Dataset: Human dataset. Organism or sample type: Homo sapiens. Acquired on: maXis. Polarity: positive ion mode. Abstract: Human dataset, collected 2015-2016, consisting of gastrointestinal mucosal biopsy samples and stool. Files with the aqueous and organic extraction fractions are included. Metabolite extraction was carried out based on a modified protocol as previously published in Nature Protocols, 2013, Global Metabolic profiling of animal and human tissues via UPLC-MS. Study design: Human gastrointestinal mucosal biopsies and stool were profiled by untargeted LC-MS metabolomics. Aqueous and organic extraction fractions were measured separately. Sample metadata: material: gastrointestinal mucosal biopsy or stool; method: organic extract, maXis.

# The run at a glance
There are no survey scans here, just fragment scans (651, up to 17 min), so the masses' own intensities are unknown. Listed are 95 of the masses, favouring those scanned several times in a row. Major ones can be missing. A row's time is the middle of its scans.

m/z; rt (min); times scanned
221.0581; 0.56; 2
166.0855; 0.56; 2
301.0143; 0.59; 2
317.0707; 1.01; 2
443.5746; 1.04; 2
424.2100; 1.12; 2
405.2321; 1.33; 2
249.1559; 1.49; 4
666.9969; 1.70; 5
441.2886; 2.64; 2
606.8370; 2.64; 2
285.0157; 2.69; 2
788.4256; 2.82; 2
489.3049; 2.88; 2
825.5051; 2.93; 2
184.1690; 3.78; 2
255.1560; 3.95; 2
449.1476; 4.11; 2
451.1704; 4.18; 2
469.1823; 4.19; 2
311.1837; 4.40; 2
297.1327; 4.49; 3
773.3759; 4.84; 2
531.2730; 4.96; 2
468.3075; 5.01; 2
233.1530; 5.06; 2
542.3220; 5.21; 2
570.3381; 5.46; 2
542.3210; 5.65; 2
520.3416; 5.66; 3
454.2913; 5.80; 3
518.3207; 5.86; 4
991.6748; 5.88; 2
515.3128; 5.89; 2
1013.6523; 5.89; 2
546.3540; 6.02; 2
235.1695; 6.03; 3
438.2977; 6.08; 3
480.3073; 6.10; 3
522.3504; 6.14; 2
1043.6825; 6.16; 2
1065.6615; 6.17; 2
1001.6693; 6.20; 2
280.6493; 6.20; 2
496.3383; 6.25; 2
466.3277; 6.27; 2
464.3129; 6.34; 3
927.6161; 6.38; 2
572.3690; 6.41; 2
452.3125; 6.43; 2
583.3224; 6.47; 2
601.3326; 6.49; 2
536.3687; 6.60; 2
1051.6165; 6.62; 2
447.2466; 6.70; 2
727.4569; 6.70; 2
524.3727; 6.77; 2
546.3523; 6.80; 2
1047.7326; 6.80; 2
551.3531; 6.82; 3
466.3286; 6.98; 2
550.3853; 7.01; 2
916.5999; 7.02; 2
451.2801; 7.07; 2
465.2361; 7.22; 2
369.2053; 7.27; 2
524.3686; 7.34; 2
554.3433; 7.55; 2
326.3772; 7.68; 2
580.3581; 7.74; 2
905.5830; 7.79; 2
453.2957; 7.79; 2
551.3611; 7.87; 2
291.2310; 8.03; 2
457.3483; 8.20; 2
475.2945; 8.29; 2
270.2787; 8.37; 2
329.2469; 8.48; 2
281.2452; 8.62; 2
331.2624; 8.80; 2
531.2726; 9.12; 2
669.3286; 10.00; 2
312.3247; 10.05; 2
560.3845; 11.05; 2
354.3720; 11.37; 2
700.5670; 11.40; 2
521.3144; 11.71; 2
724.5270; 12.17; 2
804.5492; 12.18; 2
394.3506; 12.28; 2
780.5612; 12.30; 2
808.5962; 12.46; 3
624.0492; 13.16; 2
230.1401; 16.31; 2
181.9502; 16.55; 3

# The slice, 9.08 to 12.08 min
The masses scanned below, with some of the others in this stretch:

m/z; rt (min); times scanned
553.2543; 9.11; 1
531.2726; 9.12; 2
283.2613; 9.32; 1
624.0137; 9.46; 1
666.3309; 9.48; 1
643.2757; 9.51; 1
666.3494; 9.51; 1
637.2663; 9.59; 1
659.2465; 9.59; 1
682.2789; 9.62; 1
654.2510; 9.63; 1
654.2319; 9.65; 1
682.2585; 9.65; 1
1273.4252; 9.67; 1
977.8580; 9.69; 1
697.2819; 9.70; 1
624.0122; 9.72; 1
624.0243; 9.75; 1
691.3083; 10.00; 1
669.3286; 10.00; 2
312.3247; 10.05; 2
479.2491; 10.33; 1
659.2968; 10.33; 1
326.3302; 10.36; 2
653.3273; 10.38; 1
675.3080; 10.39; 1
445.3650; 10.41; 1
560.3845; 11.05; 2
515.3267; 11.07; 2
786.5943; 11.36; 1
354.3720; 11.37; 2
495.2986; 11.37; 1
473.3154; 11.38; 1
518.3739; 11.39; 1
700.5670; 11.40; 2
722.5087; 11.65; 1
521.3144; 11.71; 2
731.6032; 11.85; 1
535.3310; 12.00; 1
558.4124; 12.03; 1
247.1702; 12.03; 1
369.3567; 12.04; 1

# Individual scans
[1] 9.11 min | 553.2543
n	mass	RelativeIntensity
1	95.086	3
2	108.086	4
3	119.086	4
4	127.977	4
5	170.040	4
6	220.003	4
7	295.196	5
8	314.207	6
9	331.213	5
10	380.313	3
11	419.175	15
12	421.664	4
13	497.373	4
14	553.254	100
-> Low-mass fragments fit 119.086 C9H11+, 95.086 C7H11+.

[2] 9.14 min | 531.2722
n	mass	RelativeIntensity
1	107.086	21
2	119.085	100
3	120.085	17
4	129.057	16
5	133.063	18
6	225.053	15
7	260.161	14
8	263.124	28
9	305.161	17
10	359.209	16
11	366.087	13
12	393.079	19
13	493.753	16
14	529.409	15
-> Tentative composition C24H45NaO9P+. Another ion of the same compound would help confirm this. Confidence 0.50.
Peak assignments: 107.086 C8H11+; 119.085 C9H11+; 263.124 C13H20NaO4+

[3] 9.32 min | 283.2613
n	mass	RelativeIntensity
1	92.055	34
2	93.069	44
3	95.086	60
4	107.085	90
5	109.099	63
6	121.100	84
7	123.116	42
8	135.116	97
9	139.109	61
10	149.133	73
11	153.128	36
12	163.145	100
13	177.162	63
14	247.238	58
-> Tentative composition C18H35O2+. This scan alone may not settle the call. Some main peaks are unassigned, so the spectrum may be mixed.

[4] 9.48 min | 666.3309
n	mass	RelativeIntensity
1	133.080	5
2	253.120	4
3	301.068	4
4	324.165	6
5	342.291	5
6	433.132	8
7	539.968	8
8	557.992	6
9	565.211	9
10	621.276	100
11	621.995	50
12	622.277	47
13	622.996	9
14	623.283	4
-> Tentative composition C36H41FN9O3+. This scan alone may not settle the call. Confidence 0.79.
Peak assignments: 565.211 C30H26FN8O3+; 621.276 C34H34FN8O3+ (loss of C2H7N)

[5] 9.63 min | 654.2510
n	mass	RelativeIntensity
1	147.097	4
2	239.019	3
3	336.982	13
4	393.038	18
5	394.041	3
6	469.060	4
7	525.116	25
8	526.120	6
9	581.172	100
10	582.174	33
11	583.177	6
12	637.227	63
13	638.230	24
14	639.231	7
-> Losses from the precursor: NH3 to 637.227. Tentative formulas, best first: C34H39F2N3O6P+ 0.09.

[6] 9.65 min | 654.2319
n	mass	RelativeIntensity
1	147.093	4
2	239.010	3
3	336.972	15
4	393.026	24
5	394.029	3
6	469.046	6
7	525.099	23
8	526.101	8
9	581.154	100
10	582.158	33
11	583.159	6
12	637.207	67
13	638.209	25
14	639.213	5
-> Losses from the precursor: NH3 to 637.207. Tentative formulas, best first: C29H37FN3O13+ 0.15.

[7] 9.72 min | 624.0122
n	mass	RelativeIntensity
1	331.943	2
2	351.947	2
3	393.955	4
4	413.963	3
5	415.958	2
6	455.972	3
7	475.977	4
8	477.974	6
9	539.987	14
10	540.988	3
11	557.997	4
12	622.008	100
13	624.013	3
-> Likely inorganic or metal-containing ion. Confidence 0.80.

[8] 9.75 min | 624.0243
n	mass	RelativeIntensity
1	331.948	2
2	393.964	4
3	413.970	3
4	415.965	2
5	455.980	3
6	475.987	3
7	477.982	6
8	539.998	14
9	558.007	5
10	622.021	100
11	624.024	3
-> Likely inorganic or metal-containing ion. This scan alone may not settle the call. Confidence 0.65.

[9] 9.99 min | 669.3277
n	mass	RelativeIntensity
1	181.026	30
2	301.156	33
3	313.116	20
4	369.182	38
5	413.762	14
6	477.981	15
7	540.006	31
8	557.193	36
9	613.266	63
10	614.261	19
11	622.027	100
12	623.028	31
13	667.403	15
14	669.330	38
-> Losses from the precursor: C4H8 to 613.266.

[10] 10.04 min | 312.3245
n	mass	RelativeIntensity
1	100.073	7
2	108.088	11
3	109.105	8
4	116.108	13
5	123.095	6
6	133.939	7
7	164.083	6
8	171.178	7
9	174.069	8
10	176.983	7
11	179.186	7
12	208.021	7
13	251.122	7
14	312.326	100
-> Tentative composition C20H42NO+. This scan alone may not settle the call.

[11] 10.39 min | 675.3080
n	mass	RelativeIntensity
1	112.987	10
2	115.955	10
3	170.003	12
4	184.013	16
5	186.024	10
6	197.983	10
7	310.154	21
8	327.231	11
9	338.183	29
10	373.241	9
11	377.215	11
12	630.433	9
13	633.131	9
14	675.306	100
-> No confident match or formula.

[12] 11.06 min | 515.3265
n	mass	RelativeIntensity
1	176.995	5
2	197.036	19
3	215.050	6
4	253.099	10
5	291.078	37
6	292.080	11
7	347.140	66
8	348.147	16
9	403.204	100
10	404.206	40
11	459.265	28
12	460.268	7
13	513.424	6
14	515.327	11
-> C31H48O4P+; most likely C31H47O4P as [M+H]+. No structure assigned. Confidence 0.86.
Chance of each structure for C31H47O4P [M+H]+: CC(=O)CP(=O)(Oc1ccc(C(C)(C)C)cc1C(C)(C)C)Oc1ccc(C(C)(C)C)cc1C(C)(C)C (in silico): 0.06; CC(C)(C)c1cc2c(c(C(C)(C)C)c1)OP(=O)(O)Oc1c(cc(C(C)(C)C)cc1C(C)(C)C)CCC2: 0.06; not listed: 0.88
Peak assignments: 197.036 C9H10O3P+; 291.078 C15H16O4P+; 347.140 C19H24O4P+; 403.204 C23H32O4P+; 459.265 C27H40O4P+ (loss of C4H8); 515.327 C31H48O4P+ precursor

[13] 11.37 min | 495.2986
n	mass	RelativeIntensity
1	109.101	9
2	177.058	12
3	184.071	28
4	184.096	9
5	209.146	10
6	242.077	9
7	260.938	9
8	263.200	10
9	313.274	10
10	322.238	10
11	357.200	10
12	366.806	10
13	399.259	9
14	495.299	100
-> Low-mass fragments fit 109.101 C8H13+.

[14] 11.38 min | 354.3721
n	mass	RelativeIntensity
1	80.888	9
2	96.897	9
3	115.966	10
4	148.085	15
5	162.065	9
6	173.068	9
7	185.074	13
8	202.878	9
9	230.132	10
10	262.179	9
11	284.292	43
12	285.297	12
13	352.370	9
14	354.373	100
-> Tentative composition C23H48NO+.

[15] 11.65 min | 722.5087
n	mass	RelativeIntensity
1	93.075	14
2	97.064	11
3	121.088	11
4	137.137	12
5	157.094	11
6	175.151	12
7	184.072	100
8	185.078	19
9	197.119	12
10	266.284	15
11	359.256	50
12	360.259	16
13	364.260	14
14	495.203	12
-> Tentative composition C41H73NO7P+. Confidence 0.86.
Peak assignments: 97.064 C6H9O+; 184.072 C5H15NO4P+; 266.284 C18H36N+; 359.256 C23H35O3+

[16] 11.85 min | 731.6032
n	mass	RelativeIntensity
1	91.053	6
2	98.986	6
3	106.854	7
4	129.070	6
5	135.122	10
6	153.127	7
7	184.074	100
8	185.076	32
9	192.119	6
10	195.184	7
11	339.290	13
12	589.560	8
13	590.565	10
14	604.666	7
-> Composition C41H84N2O6P+; not identified further. Confidence 0.98.
Peak assignments: 91.053 C7H7+; 129.070 C10H9+; 153.127 C10H17O+; 184.074 C5H15NO4P+; 195.184 C12H23N2+

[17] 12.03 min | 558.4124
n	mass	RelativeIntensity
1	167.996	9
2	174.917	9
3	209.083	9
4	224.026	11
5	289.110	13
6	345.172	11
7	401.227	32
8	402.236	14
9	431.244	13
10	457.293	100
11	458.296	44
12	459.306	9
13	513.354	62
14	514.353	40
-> Tentative composition C35H52N5O+. This scan alone may not settle the call. Confidence 0.71.
Chance of each structure for C35H51N5O [M+H]+: CCCCN(CCCC)C1=CC(=O)C(Nc2ccc(C(CC)N(C)C)cc2)=CC1=Nc1ccc(N(C)C(C)C)cc1: 0.11; CCCCN(CCCC)C1=CC(=O)C(=Nc2ccc(C(CC)N(C)C)cc2)CC1=Nc1ccc(N(C)C(C)C)cc1: 0.04; not listed: 0.85
Peak assignments: 345.172 C21H21N4O+; 457.293 C29H37N4O+; 513.354 C33H45N4O+ (loss of C2H7N); 514.353 C32H44N5O+ (loss of C3H8)

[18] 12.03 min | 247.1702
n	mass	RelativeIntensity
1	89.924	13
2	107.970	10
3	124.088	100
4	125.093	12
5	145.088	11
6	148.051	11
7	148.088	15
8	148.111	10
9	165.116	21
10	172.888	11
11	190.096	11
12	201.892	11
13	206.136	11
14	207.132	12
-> Tentative composition C16H23O2+. Confidence 0.54.

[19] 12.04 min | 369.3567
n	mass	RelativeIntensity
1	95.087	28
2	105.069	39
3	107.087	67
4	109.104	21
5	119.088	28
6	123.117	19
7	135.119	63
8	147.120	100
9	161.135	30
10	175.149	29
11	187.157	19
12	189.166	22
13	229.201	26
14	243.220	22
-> Low-mass fragments fit 123.117 C9H15+.

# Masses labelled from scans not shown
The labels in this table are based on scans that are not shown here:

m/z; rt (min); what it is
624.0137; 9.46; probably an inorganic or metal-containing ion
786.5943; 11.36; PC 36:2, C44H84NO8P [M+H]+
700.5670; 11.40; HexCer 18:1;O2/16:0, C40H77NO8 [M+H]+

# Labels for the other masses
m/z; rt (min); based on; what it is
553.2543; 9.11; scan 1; unlabelled
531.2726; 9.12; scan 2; tentatively C24H45NaO9P+
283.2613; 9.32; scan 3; tentatively C18H35O2+ (the spectrum may be mixed)
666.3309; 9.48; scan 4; tentatively C36H41FN9O3+
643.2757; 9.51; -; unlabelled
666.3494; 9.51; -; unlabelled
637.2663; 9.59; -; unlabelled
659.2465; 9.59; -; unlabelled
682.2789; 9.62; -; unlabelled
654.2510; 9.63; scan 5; unlabelled
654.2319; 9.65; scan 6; unlabelled
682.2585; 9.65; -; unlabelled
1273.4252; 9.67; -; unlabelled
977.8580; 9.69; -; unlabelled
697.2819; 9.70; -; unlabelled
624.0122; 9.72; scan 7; probably an inorganic or metal-containing ion
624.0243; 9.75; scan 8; probably an inorganic or metal-containing ion
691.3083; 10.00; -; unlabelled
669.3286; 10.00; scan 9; unlabelled
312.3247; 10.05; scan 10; tentatively C20H42NO+
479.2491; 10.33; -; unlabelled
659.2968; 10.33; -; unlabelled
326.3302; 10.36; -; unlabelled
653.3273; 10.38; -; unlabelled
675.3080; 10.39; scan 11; unlabelled
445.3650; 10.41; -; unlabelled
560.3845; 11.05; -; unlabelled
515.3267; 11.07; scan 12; probably C31H47O4P [M+H]+
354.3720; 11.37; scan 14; tentatively C23H48NO+
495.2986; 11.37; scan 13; unlabelled
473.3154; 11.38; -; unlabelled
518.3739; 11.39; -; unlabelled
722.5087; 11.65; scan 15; tentatively C41H73NO7P+
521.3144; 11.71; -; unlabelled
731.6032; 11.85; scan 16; C41H84N2O6P+
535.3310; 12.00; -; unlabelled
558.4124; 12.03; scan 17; tentatively C35H52N5O+
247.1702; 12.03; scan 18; tentatively C16H23O2+
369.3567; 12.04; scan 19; unlabelled